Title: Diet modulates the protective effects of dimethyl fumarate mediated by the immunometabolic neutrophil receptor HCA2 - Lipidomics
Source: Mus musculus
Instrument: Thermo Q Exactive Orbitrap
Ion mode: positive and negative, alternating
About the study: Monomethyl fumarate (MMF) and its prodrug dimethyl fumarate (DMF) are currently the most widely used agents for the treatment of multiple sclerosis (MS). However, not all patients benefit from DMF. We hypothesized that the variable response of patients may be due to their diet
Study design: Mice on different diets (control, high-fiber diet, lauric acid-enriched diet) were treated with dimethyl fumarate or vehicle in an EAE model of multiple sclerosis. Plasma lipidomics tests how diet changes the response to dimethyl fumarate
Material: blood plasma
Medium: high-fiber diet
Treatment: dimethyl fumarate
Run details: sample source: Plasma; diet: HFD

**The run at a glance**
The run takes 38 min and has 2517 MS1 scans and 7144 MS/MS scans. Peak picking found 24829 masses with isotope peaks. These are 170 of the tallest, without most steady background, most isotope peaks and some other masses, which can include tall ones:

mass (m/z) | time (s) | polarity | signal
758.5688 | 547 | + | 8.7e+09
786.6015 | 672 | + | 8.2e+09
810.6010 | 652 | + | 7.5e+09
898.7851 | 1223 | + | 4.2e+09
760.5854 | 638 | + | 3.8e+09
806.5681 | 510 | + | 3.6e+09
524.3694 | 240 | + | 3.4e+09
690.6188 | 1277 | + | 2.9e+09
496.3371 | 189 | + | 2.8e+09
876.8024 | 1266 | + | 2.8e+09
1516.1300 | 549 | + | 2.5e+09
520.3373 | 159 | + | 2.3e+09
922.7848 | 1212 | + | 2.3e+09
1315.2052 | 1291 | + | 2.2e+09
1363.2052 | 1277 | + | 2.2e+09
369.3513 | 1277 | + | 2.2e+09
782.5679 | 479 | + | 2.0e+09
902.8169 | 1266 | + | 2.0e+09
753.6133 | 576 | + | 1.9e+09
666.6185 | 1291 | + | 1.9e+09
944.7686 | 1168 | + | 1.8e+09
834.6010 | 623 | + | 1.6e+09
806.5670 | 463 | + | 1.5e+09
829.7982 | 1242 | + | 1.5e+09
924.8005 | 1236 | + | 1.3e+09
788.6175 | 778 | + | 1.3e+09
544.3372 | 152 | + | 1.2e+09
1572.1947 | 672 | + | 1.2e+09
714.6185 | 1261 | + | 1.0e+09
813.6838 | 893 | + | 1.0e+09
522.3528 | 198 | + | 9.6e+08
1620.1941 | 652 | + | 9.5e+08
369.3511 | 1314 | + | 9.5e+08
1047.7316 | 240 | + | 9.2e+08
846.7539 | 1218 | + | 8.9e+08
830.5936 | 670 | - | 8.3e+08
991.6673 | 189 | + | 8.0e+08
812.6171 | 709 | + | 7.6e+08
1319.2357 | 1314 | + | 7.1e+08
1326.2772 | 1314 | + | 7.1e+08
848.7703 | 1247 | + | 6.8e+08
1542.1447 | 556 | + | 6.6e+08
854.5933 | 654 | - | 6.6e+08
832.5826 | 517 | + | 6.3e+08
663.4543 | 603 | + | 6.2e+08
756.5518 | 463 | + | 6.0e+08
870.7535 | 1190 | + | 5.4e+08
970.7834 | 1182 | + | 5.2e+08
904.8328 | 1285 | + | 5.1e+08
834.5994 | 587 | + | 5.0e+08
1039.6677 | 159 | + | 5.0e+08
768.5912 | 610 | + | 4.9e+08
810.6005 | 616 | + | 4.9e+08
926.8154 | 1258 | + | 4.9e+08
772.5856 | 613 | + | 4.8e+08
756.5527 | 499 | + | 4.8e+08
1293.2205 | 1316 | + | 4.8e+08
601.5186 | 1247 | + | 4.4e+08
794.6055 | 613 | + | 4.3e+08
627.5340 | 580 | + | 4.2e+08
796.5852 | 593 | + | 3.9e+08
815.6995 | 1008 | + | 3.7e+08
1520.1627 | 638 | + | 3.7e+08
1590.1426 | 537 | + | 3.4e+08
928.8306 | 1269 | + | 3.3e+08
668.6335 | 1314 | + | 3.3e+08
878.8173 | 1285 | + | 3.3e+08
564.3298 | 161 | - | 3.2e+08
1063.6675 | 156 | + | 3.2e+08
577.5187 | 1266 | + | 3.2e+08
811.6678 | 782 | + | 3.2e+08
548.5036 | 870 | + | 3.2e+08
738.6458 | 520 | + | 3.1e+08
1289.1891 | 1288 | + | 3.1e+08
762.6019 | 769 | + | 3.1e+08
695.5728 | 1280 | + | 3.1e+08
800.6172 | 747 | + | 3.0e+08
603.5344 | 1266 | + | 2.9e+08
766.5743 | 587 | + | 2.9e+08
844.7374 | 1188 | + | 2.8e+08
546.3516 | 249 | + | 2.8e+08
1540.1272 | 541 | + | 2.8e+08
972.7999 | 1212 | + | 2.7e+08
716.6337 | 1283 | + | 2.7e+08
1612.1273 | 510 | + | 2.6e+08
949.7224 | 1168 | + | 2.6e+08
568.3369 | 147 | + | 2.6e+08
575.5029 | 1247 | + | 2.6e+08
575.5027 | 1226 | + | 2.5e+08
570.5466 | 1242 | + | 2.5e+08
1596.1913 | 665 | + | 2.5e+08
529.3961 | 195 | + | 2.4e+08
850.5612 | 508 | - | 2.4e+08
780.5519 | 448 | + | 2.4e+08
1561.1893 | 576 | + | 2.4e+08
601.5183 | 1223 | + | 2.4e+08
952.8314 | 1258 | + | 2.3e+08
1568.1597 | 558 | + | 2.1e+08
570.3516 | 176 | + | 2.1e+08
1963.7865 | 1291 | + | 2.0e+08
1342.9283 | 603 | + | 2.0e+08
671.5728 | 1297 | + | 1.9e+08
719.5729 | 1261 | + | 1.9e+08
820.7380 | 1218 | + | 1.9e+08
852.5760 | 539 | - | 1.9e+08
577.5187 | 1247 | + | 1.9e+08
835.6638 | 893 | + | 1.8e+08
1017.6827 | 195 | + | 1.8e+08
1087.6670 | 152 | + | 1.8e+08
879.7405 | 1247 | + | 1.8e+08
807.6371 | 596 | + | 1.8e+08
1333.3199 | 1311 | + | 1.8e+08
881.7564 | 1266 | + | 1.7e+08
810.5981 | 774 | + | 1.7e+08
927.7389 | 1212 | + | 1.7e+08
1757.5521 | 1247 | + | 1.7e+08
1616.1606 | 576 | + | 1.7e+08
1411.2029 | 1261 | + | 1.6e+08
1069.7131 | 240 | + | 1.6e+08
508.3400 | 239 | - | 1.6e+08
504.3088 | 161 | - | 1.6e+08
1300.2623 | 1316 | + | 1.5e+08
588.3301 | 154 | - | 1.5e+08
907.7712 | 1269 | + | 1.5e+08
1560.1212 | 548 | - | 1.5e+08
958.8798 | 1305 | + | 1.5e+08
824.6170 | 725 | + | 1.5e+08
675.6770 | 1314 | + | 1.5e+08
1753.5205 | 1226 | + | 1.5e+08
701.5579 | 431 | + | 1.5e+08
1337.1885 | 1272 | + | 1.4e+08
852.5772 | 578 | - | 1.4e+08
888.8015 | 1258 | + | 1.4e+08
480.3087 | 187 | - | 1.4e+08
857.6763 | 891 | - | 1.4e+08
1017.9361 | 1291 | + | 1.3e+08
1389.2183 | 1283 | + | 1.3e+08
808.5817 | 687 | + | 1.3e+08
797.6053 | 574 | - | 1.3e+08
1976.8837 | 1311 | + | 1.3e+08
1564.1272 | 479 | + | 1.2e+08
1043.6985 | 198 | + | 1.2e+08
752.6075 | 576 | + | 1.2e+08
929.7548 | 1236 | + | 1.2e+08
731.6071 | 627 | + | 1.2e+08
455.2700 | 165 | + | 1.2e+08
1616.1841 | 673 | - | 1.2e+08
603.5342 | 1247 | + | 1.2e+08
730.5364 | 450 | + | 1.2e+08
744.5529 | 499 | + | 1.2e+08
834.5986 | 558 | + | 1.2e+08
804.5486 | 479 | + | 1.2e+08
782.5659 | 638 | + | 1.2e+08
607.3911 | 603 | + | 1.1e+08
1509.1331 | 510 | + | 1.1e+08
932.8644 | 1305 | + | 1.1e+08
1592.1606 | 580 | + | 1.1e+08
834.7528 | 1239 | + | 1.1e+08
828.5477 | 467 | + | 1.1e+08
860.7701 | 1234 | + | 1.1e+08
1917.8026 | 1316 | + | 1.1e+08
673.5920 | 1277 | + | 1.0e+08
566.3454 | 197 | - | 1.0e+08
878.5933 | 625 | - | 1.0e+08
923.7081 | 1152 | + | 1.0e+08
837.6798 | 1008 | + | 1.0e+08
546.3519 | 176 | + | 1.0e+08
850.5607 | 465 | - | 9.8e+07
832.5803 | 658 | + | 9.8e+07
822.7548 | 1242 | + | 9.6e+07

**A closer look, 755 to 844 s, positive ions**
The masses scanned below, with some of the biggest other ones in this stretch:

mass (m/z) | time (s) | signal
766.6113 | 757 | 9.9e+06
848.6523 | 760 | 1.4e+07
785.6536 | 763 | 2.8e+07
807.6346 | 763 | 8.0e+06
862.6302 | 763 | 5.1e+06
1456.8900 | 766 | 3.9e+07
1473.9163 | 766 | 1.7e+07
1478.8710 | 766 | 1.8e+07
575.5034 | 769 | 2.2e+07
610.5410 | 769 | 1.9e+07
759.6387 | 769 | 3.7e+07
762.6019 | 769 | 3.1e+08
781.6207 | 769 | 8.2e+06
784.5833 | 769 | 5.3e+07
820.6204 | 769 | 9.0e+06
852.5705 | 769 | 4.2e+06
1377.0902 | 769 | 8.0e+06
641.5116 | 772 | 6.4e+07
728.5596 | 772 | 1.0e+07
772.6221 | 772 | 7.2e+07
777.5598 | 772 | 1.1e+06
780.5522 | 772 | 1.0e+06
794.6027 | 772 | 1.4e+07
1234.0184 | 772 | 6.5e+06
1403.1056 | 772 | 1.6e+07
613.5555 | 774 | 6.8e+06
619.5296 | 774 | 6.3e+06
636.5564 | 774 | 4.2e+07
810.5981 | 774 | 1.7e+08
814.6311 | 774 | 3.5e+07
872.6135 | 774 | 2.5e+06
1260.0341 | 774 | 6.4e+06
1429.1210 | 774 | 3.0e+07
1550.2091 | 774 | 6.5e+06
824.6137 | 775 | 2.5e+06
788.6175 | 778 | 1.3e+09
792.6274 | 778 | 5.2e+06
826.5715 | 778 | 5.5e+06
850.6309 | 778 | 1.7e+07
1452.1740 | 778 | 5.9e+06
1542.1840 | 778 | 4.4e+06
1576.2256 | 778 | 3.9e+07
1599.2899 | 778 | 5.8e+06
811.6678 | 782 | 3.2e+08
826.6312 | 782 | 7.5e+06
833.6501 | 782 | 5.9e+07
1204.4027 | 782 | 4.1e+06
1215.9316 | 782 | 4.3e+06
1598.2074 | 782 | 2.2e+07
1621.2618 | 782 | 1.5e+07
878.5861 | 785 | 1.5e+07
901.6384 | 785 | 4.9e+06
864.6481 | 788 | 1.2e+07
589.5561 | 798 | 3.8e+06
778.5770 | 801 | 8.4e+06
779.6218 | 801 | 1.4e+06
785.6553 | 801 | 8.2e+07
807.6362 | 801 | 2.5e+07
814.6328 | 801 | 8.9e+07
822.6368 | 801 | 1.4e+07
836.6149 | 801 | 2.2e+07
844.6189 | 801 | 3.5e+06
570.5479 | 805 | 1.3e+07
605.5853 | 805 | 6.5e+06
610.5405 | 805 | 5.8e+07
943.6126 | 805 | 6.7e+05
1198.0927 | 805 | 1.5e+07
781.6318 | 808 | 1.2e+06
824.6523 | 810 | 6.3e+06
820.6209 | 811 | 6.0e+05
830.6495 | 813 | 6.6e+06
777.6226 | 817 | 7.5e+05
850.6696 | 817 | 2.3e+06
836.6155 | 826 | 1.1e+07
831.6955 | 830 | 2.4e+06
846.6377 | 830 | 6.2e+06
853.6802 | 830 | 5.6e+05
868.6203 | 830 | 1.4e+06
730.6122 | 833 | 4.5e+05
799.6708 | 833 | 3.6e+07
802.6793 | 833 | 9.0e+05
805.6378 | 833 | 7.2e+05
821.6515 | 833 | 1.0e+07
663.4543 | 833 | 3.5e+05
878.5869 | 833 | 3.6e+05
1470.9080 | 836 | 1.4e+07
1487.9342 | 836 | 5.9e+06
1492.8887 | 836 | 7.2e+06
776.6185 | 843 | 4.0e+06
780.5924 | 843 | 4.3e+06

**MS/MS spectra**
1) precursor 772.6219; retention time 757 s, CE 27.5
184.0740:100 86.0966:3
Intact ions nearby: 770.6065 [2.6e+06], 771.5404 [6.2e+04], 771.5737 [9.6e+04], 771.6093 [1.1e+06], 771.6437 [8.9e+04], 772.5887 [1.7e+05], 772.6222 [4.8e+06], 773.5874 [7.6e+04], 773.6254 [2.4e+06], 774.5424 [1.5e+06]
Lipid: PC O-36:2 (C44H86NO7P, [M+H]+). Only the total of carbons and double bonds is known.
Peaks: 184.0740 C5H15NO4P+

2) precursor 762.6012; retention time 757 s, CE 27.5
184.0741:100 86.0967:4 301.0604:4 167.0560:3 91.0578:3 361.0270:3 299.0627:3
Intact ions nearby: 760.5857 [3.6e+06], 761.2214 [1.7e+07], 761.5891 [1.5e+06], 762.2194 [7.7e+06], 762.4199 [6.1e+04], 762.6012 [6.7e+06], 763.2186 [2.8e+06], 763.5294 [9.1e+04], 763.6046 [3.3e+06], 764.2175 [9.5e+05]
Ion C42H85NO8P+, likely [M+H]+ of C42H84NO8P; structure open. Likely class: Glycerophospholipids.
Peaks: 86.0967 C5H12N+ | 184.0741 C5H15NO4P+

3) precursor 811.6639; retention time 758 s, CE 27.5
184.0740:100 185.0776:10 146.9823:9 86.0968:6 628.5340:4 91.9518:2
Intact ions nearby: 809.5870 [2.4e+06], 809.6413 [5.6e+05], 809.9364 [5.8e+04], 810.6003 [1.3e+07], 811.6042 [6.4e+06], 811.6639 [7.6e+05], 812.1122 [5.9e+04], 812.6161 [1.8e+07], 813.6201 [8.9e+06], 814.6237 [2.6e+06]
Lipid SM 42:3;O2 (C47H91N2O6P, [M+H]+); chains and positions are not fixed.
Peaks: 86.0968 C5H12N+ | 184.0740 C5H15NO4P+

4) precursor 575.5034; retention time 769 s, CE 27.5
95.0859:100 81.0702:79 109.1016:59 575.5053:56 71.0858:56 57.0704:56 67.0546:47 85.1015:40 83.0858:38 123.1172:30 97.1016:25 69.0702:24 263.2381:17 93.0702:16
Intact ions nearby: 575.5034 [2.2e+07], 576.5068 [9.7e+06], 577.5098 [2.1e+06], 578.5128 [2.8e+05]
Composition C37H67O4+; not identified further. Likely class: Glycerolipids.
Peaks: 57.0704 C4H9+ | 67.0546 C5H7+ | 69.0702 C5H9+ | 71.0858 C5H11+ | 81.0702 C6H9+ | 83.0858 C6H11+ | 85.1015 C6H13+ | 93.0702 C7H9+ | 95.0859 C7H11+ | 97.1016 C7H13+ | 109.1016 C8H13+ | 123.1172 C9H15+ | 263.2381 C18H31O+ | 575.5053 precursor

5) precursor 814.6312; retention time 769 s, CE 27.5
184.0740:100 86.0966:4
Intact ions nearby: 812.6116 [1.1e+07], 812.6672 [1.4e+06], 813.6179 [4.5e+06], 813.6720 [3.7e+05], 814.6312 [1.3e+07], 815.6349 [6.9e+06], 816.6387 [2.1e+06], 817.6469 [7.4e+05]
Ion C46H89NO8P+, likely [M+H]+ of C46H88NO8P; structure open. Likely class: Glycerophospholipids.
Peaks: 86.0966 C5H12N+ | 184.0740 C5H15NO4P+

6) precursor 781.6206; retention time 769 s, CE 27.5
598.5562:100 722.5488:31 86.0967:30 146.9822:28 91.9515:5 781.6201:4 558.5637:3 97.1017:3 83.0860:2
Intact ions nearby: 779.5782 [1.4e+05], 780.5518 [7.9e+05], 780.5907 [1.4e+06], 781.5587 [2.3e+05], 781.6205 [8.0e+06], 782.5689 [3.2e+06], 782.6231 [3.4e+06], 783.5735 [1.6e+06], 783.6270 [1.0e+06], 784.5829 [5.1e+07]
Ion C43H87N2NaO6P+, likely [M+Na]+ of C43H87N2O6P; structure open. Likely class: Sphingolipids.
Peaks: 86.0967 C5H12N+ | 146.9822 C2H5NaO4P+ | 722.5488 C40H78NNaO6P+ | 781.6201 precursor

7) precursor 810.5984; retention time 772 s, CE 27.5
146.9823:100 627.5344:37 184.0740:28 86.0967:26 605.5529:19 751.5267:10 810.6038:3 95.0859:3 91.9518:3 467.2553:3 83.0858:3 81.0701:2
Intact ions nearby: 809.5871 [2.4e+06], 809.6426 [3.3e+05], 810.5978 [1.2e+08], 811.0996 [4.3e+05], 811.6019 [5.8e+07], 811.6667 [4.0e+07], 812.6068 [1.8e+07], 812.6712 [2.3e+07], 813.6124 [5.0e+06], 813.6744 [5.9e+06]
Lipid PC 36:1 (C44H86NO8P, [M+Na]+); chains and positions are not fixed. This ion alone may not settle the call.
Peaks: 86.0967 C5H12N+ | 146.9823 C2H5NaO4P+ | 751.5267 C41H77NaO8P+ | 810.6038 precursor

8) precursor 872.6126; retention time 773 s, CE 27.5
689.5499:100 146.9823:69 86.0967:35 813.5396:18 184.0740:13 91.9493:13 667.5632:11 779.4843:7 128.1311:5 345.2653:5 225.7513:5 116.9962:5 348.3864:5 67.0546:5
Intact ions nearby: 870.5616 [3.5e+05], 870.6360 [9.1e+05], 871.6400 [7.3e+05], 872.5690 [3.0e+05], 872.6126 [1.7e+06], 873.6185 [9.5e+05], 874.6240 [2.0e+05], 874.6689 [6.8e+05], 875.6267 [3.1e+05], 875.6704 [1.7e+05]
Tentative composition C49H88NNaO8P+.
Peaks: 67.0546 C5H7+ | 86.0967 C5H12N+ | 146.9823 C2H5NaO4P+ | 345.2653 C19H37O5+ | 813.5396 C46H79NaO8P+

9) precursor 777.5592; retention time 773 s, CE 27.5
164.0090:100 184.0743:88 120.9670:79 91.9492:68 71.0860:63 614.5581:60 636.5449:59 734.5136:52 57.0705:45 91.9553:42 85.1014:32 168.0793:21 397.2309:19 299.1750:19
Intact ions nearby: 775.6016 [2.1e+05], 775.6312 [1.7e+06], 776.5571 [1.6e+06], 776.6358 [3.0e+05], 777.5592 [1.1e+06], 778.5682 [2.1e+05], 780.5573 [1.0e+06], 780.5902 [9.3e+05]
Losses from the precursor: C2H8NO4P to 636.5449. Small ions: 85.1014 C6H13+, 71.0860 C5H11+, 57.0705 C4H9+.

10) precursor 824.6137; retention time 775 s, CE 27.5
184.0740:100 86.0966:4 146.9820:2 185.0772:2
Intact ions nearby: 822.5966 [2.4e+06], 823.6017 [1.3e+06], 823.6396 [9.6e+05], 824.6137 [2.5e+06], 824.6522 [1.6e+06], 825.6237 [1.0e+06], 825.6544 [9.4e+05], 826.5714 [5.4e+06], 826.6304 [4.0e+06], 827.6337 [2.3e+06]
Ion C47H87NO8P+, likely [M+H]+ of C47H86NO8P; structure open. Likely class: Glycerophospholipids.
Peaks: 184.0740 C5H15NO4P+

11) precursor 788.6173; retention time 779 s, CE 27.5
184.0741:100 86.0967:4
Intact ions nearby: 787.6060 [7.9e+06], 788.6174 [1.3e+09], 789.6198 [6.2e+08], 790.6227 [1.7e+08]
Elutes with scan 7, and together they fit one molecule, C44H86NO8P, as [M+Na]+ there and [M+H]+ here. That would make the ion C44H87NO8P+.
Peaks: 184.0741 C5H15NO4P+

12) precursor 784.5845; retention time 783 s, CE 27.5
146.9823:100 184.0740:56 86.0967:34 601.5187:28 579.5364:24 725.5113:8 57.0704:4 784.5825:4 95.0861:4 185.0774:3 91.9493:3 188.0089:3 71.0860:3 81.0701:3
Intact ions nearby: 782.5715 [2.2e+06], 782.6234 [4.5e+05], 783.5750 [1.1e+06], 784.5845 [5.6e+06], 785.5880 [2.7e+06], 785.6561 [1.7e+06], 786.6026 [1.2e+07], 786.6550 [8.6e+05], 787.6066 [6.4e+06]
This mass peaks at the same time as that of scan 2, and the two masses fit one molecule, C42H84NO8P, as [M+H]+ there and [M+Na]+ here. Level 3: C42H84NO8P | [M+Na]+ | PC 34:0 or isomer. Class: phosphatidylcholine.
Peaks: 71.0860 C5H11+ | 81.0701 C6H9+ | 86.0967 C5H12N+ | 95.0861 C7H11+ | 146.9823 C2H5NaO4P+ | 725.5113 C39H75NaO8P+ | 784.5825 precursor

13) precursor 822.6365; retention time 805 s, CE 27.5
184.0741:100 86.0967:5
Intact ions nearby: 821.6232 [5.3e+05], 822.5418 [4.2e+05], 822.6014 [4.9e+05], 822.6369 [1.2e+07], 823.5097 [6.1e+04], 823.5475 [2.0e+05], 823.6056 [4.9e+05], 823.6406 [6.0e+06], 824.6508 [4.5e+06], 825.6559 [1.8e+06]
ether phosphatidylcholine; PC O-40:5; C48H88NO7P; [M+H]+.
Peaks: 86.0967 C5H12N+ | 184.0741 C5H15NO4P+

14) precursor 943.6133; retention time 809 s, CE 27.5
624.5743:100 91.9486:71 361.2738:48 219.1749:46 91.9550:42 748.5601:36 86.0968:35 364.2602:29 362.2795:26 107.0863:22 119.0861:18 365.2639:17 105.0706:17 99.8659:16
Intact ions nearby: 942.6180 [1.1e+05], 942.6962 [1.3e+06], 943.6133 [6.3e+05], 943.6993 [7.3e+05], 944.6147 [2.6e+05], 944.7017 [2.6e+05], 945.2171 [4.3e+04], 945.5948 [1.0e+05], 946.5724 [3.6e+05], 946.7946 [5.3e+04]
Small ions: 119.0861 C9H11+, 107.0863 C8H11+, 105.0706 C8H9+, 86.0968 C5H12N+. The spectrum may be mixed.

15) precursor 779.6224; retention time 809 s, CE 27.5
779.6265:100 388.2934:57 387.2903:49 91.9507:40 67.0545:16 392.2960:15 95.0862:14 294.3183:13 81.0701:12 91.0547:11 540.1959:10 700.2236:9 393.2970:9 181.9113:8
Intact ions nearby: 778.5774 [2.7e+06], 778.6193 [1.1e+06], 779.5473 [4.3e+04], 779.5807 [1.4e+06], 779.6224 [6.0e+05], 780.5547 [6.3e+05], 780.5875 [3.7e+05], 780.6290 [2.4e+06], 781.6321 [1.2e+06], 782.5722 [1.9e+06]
Small ions: 95.0862 C7H11+, 91.0547 C7H7+, 81.0701 C6H9+, 67.0545 C5H7+. The spectrum may be mixed.

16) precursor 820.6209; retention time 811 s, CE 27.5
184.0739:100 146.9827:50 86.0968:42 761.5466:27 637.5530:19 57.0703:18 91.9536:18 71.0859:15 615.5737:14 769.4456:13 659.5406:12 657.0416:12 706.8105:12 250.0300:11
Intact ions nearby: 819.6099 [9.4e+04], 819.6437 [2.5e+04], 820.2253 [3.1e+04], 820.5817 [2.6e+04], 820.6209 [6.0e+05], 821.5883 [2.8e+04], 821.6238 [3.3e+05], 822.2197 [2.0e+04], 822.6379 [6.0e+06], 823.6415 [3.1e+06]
Ion C48H87NO7P+, likely [M+H]+ of C48H86NO7P; structure open. Likely class: Glycerophospholipids. A better scan would help confirm this.
Peaks: 57.0703 C4H9+ | 71.0859 C5H11+ | 86.0968 C5H12N+ | 184.0739 C5H15NO4P+ | 615.5737 C41H75O3+ | 761.5466 C45H78O7P+

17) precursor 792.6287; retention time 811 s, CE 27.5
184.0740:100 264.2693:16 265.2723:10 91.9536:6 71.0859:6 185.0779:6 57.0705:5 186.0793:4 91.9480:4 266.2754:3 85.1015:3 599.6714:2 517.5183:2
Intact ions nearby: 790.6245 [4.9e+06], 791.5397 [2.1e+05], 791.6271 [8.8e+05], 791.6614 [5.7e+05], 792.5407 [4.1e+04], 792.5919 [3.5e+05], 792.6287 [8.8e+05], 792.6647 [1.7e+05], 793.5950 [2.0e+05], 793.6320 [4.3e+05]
Tentative composition C47H87NO6P+. This ion alone may not settle the call.
Peaks: 57.0705 C4H9+ | 71.0859 C5H11+ | 184.0740 C5H15NO4P+ | 264.2693 C18H34N+

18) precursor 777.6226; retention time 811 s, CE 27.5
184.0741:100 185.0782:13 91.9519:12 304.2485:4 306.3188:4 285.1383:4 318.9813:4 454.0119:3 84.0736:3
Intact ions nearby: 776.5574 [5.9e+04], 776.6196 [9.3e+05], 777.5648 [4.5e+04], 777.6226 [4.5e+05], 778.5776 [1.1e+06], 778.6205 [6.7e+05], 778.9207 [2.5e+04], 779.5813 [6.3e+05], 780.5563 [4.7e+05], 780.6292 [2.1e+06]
Probably PC 35:0, C43H86NO8P, as [M+H]+. What was isolated is the M+1 isotope of that ion.

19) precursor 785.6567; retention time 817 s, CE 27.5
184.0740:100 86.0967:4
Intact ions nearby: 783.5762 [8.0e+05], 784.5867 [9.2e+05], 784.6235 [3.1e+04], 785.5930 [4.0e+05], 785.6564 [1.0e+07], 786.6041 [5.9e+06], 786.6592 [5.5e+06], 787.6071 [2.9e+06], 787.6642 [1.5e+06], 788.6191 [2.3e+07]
Probably SM 40:2;O2, C45H89N2O6P, as [M+H]+.
Peaks: 184.0740 C5H15NO4P+

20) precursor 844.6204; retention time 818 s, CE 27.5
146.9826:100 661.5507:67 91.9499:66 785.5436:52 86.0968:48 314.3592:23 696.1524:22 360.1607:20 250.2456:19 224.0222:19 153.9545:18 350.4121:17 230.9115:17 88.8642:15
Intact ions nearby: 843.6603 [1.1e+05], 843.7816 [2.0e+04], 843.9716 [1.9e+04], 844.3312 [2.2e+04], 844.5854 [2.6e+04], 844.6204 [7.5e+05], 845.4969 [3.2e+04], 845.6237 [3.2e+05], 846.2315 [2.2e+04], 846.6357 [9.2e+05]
This mass peaks at the same time as that of scan 13, and the two masses fit one molecule, C48H88NO7P, as [M+H]+ there and [M+Na]+ here. Probably PC O-40:5, C48H88NO7P, as [M+Na]+. A better scan would help confirm this.
Peaks: 86.0968 C5H12N+ | 146.9826 C2H5NaO4P+ | 153.9545 CHNO6P+ | 785.5436 C45H79NaO7P+

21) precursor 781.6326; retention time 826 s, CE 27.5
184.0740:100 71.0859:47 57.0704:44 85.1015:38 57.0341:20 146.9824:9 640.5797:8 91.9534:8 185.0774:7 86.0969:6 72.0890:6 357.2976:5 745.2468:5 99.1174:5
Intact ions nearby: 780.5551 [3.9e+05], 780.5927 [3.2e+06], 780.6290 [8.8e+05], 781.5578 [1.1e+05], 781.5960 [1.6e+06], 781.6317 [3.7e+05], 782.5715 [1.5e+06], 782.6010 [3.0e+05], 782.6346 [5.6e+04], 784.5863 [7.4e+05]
Small ions: 86.0969 C5H12N+, 85.1015 C6H13+, 71.0859 C5H11+, 57.0704 C4H9+, 57.0341 C3H5O+. The spectrum may be mixed.

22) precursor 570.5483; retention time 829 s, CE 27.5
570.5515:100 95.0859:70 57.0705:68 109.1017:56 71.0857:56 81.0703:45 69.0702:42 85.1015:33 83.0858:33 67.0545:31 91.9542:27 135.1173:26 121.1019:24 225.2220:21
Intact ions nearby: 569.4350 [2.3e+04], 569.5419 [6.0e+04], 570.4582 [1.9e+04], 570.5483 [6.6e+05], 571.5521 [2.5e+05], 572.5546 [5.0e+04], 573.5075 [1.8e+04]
Small ions: 135.1173 C10H15+, 121.1019 C9H13+, 109.1017 C8H13+, 95.0859 C7H11+, 85.1015 C6H13+, 83.0858 C6H11+, 81.0703 C6H9+, 71.0857 C5H11+, 69.0702 C5H9+, 67.0545 C5H7+, 57.0705 C4H9+. Formula candidates: C35H72NO4+ 0.25.

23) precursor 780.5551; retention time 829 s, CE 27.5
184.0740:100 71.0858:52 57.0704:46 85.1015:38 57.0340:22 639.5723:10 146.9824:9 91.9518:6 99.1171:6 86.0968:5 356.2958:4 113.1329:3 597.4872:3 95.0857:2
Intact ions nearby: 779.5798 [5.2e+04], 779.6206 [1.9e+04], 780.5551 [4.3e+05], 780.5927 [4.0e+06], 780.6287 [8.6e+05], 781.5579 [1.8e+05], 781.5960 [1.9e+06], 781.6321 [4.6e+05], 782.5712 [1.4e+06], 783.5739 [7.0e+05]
Tentative composition C42H80NNaO8P+. This ion alone may not settle the call. The spectrum may be mixed.
Peaks: 57.0340 C3H5O+ | 57.0704 C4H9+ | 71.0858 C5H11+ | 85.1015 C6H13+ | 86.0968 C5H12N+ | 99.1171 C7H15+ | 146.9824 C2H5NaO4P+ | 639.5723 C41H76NaO3+

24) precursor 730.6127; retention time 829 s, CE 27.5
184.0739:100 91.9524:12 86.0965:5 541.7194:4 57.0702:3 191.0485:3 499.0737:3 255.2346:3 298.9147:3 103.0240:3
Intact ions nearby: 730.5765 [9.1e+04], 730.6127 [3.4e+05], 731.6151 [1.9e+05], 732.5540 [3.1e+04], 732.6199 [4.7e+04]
Tentative composition C42H85NO6P+. A better scan would help confirm this.
Peaks: 86.0965 C5H12N+ | 184.0739 C5H15NO4P+

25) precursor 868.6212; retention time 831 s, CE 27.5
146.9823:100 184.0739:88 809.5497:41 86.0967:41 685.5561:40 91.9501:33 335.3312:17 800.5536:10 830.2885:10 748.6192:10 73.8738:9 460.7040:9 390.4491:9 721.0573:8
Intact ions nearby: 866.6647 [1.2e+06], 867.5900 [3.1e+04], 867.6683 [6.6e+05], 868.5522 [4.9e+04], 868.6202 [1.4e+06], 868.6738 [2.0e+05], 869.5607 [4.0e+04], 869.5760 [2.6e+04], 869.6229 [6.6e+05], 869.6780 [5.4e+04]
Probably PC O-42:7, C50H88NO7P, as [M+Na]+. This ion alone may not settle the call.
Peaks: 86.0967 C5H12N+ | 146.9823 C2H5NaO4P+ | 800.5536 C45H80NNaO7P+ | 809.5497 C47H79NaO7P+

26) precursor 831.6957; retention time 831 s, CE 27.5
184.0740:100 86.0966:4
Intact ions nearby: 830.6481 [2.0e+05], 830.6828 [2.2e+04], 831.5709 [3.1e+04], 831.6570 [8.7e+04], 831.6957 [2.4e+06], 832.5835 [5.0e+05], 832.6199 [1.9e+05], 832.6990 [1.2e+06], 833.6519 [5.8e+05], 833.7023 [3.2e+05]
Tentative composition C47H96N2O7P+. A better scan would help confirm this.
Peaks: 184.0740 C5H15NO4P+

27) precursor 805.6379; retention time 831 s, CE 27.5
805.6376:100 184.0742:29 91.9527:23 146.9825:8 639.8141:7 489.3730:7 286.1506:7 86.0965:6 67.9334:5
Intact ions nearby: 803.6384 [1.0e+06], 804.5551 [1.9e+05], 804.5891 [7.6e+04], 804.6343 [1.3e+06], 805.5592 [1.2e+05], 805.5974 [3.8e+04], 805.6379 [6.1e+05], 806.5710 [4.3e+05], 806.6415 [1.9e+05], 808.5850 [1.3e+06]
Composition C44H90N2O8P+; not identified further. This ion alone may not settle the call.

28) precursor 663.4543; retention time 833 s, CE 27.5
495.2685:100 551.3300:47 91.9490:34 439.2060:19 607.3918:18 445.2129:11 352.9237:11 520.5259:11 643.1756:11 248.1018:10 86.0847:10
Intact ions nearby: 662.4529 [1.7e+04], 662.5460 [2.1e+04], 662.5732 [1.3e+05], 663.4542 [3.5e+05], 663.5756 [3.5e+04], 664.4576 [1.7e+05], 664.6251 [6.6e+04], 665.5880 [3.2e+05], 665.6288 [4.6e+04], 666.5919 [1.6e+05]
[M+H]+ of C42H63O4P; probably Tris(2,4-di-tert-butylphenyl)phosphate, CC(C)(C)c1ccc(OP(=O)(Oc2ccc(C(C)(C)C)cc2C(C)(C)C)Oc2ccc(C(C)(C)C)cc2C(C)(C)C)c(C(C)(C)C)c1 or a near isomer.
Structure candidates for C42H63O4P [M+H]+, most likely first: Tris(2,4-di-tert-butylphenyl)phosphate, CC(C)(C)c1ccc(OP(=O)(Oc2ccc(C(C)(C)C)cc2C(C)(C)C)Oc2ccc(C(C)(C)C)cc2C(C)(C)C)c(C(C)(C)C)c1 0.37 | tris(3,5-ditert-butylphenyl) phosphate, CC(C)(C)c1cc(OP(=O)(Oc2cc(C(C)(C)C)cc(C(C)(C)C)c2)Oc2cc(C(C)(C)C)cc(C(C)(C)C)c2)cc(C(C)(C)C)c1 0.04 | other 0.59
Peaks: 439.2060 C26H32O4P+ | 495.2685 C30H40O4P+ | 551.3300 C34H48O4P+ | 607.3918 C38H56O4P+

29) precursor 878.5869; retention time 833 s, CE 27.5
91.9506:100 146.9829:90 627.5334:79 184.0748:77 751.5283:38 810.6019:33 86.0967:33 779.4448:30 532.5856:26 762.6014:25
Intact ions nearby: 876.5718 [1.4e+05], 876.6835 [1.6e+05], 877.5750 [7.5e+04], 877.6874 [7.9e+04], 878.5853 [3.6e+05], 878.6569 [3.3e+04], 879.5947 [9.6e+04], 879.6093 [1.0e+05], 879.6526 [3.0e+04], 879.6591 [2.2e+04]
Tentative composition C47H86NNaO10P+. This ion alone may not settle the call.
Peaks: 86.0967 C5H12N+ | 146.9829 C2H5NaO4P+ | 532.5856 C37H74N+

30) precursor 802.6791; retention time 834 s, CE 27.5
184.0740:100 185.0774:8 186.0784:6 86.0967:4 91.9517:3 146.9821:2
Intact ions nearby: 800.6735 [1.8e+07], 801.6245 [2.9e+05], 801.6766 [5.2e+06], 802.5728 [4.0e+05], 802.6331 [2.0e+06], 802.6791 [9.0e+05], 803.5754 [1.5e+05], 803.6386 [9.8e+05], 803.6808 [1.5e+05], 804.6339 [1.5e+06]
A weak lead: SM 40:2;O2, C45H89N2O6P, [M+NH4]+. This ion alone may not settle the call. The spectrum may be mixed.
Peaks: 86.0967 C5H12N+ | 184.0740 C5H15NO4P+

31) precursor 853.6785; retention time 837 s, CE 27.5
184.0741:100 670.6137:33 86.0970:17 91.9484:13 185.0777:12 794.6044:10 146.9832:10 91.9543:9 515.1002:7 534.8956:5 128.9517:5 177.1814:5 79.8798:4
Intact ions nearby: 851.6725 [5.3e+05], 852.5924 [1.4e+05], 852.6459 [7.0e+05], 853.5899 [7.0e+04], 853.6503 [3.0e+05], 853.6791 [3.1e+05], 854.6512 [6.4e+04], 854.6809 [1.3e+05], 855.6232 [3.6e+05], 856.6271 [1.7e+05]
Tentative composition C47H95N2NaO7P+. This spectrum alone may not be enough to confirm it. The spectrum may be mixed.
Peaks: 86.0970 C5H12N+ | 146.9832 C2H5NaO4P+ | 794.6044 C44H86NNaO7P+

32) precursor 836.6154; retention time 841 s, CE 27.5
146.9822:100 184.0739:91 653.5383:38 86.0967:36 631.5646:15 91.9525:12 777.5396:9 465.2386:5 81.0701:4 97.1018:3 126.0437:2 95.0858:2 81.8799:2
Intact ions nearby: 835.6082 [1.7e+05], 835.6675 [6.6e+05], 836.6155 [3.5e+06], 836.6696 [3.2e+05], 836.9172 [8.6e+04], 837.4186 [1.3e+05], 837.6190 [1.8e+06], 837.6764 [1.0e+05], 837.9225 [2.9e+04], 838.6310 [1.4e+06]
Tentative composition C46H88NNaO8P+. Likely class: Glycerophospholipids.
Peaks: 86.0967 C5H12N+ | 146.9822 C2H5NaO4P+ | 465.2386 C23H39NaO6P+ | 777.5396 C43H79NaO8P+

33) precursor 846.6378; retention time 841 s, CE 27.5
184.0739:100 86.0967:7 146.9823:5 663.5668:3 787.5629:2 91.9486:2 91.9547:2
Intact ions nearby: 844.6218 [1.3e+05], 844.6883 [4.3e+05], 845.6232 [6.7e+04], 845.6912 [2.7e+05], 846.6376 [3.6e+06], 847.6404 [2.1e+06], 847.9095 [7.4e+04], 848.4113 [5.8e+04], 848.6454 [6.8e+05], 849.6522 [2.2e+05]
Comes out with scan 25, and together they fit one molecule, C50H88NO7P, as [M+Na]+ there and [M+H]+ here. The ion is then C50H89NO7P+.
Peaks: 86.0967 C5H12N+ | 184.0739 C5H15NO4P+

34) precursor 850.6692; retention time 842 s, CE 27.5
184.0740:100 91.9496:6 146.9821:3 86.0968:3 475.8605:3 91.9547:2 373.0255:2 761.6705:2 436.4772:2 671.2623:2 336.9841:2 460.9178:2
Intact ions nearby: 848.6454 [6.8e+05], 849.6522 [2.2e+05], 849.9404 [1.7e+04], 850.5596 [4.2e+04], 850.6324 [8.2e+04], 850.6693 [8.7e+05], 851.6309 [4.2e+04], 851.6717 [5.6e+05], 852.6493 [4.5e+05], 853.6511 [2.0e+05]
Probably PC O-42:5, C50H92NO7P, as [M+H]+. A better scan would help confirm this.
Peaks: 184.0740 C5H15NO4P+

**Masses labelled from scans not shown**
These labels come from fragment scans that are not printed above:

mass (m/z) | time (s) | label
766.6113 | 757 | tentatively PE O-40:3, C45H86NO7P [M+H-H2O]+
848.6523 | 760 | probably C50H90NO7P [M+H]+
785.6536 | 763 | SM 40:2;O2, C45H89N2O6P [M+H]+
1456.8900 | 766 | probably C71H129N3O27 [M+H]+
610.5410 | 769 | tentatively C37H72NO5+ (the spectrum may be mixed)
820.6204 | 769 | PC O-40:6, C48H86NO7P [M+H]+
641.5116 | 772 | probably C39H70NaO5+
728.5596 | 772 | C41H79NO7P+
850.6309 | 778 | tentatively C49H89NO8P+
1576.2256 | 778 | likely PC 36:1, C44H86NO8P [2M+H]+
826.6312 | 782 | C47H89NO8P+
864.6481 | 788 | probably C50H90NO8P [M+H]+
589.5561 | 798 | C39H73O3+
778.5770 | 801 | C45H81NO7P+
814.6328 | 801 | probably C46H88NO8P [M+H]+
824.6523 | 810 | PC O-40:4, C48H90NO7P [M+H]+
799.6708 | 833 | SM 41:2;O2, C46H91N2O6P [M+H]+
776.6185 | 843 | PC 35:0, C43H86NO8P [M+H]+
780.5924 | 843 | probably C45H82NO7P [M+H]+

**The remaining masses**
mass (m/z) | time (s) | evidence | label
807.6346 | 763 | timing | probably [M+Na]+ of the molecule that gives 785.6536 (SM 40:2;O2)
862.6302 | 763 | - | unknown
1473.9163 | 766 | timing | probably [M+NH4]+ of the molecule that gives 1456.8900 (C71H129N3O27)
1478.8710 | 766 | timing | probably [M+Na]+ of the molecule that gives 1456.8900 (C71H129N3O27)
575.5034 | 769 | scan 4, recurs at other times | C37H67O4+ (perhaps background, or a peak's tail)
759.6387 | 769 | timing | probably [M+H]+ of the molecule that gives 781.6207 (C43H87N2O6P)
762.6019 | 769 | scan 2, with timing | probably [M+H]+ of the molecule that gives 784.5833 (tentatively PC 34:0 or an isomer)
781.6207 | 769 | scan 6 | probably C43H87N2O6P [M+Na]+
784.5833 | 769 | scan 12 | tentatively PC 34:0 or an isomer, C42H84NO8P [M+Na]+
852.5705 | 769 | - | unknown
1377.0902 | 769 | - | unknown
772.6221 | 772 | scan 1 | PC O-36:2, C44H86NO7P [M+H]+
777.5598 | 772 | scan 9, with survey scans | probably an isotope peak of 776.5558
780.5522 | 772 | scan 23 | tentatively C42H80NNaO8P+ (the spectrum may be mixed)
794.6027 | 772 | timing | probably [M+Na]+ of the molecule that gives 772.6221 (PC O-36:2)
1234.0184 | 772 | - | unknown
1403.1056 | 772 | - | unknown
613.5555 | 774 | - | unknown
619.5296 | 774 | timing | probably [M+H]+ of the molecule that gives 641.5116 (C39H70O5)
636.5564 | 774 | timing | probably [M+NH4]+ of the molecule that gives 641.5116 (C39H70O5)
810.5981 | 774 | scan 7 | likely PC 36:1, C44H86NO8P [M+Na]+
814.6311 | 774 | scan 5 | probably C46H88NO8P [M+H]+
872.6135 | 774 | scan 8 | tentatively C49H88NNaO8P+
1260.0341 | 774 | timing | probably [2M+Na]+ of the molecule that gives 641.5116 (C39H70O5)
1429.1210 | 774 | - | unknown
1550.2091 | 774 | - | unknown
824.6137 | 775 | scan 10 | probably C47H86NO8P [M+H]+
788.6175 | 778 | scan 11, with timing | probably [M+H]+ of the molecule that gives 810.5981 (likely PC 36:1)
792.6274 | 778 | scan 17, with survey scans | probably an isotope peak of 788.6175, and not the ion that its scan alone suggests
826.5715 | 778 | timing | probably [M+K]+ of the molecule that gives 810.5981 (likely PC 36:1)
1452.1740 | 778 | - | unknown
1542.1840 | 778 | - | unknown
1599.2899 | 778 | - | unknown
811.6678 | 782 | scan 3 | SM 42:3;O2, C47H91N2O6P [M+H]+
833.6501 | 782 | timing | probably [M+Na]+ of the molecule that gives 811.6678 (SM 42:3;O2)
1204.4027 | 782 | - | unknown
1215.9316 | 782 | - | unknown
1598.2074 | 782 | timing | probably [2M+Na]+ of the molecule that gives 1576.2256 (likely PC 36:1)
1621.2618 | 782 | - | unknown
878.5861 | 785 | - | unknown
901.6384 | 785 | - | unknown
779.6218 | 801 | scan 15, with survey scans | probably an isotope peak of 778.6186
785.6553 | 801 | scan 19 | likely SM 40:2;O2, C45H89N2O6P [M+H]+
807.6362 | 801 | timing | probably [M+Na]+ of the molecule that gives 785.6553 (likely SM 40:2;O2)
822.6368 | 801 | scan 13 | PC O-40:5, C48H88NO7P [M+H]+
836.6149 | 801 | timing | probably [M+Na]+ of the molecule that gives 814.6328 (C46H88NO8P)
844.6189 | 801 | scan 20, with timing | probably [M+Na]+ of the molecule that gives 822.6368 (PC O-40:5)
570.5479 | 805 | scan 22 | unknown
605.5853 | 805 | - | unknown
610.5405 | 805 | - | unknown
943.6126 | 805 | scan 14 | unknown
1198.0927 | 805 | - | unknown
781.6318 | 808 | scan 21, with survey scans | probably an isotope peak of 780.6290
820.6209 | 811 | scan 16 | probably C48H86NO7P [M+H]+
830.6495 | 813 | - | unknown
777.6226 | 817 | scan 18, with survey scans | probably an isotope peak of 776.6194
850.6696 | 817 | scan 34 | likely PC O-42:5, C50H92NO7P [M+H]+
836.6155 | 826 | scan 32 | tentatively C46H88NNaO8P+
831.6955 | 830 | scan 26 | tentatively C47H96N2O7P+
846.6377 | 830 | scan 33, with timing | probably [M+H]+ of the molecule that gives 868.6203 (likely PC O-42:7)
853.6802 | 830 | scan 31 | tentatively C47H95N2NaO7P+ (the spectrum may be mixed)
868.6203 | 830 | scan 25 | likely PC O-42:7, C50H88NO7P [M+Na]+
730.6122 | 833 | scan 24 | tentatively C42H85NO6P+
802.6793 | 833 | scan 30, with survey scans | probably an isotope peak of 799.6708, and not the ion that its scan alone suggests
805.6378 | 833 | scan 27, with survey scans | probably an isotope peak of 804.6349, and not the ion that its scan alone suggests
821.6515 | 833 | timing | probably [M+Na]+ of the molecule that gives 799.6708 (SM 41:2;O2)
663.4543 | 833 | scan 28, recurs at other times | likely Tris(2,4-di-tert-butylphenyl)phosphate or an isomer, C42H63O4P [M+H]+, usually a lab contaminant (perhaps background, or a peak's tail)
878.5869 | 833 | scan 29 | tentatively C47H86NNaO10P+
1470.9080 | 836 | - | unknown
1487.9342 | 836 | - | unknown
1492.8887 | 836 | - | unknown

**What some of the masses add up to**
- At 763 s, 2 masses probably come from one molecule, SM 40:2;O2 (C45H89N2O6P): 785.6536 [M+H]+ and 807.6346 [M+Na]+.
- At 766 s, 3 masses probably come from one molecule, C71H129N3O27: 1456.8900 [M+H]+, 1478.8710 [M+Na]+ and 1473.9163 [M+NH4]+.
- At 769 s, 2 masses probably come from one molecule, tentatively PC 34:0 or an isomer (C42H84NO8P): 784.5833 [M+Na]+ and 762.6019 [M+H]+.
- At 769 s, 2 masses probably come from one molecule, C43H87N2O6P: 781.6207 [M+Na]+ and 759.6387 [M+H]+.
- At 772 s, 2 masses probably come from one molecule, PC O-36:2 (C44H86NO7P): 772.6221 [M+H]+ and 794.6027 [M+Na]+.
- At 772 s, 4 masses probably come from one molecule, C39H70O5: 641.5116 [M+Na]+, 619.5296 [M+H]+, 636.5564 [M+NH4]+ and 1260.0341 [2M+Na]+.
- At 774 s, 3 masses probably come from one molecule, likely PC 36:1 (C44H86NO8P): 810.5981 [M+Na]+, 788.6175 [M+H]+ and 826.5715 [M+K]+.
- At 778 s, 2 masses probably come from one molecule, likely PC 36:1 (C44H86NO8P): 1576.2256 [2M+H]+ and 1598.2074 [2M+Na]+.
- At 782 s, 2 masses probably come from one molecule, SM 42:3;O2 (C47H91N2O6P): 811.6678 [M+H]+ and 833.6501 [M+Na]+.
- At 801 s, 2 masses probably come from one molecule, likely SM 40:2;O2 (C45H89N2O6P): 785.6553 [M+H]+ and 807.6362 [M+Na]+.
- At 801 s, 2 masses probably come from one molecule, PC O-40:5 (C48H88NO7P): 822.6368 [M+H]+ and 844.6189 [M+Na]+.
- At 801 s, 2 masses probably come from one molecule, C46H88NO8P: 814.6328 [M+H]+ and 836.6149 [M+Na]+.
- At 830 s, 2 masses probably come from one molecule, likely PC O-42:7 (C50H88NO7P): 868.6203 [M+Na]+ and 846.6377 [M+H]+.
- At 833 s, 2 masses probably come from one molecule, SM 41:2;O2 (C46H91N2O6P): 799.6708 [M+H]+ and 821.6515 [M+Na]+.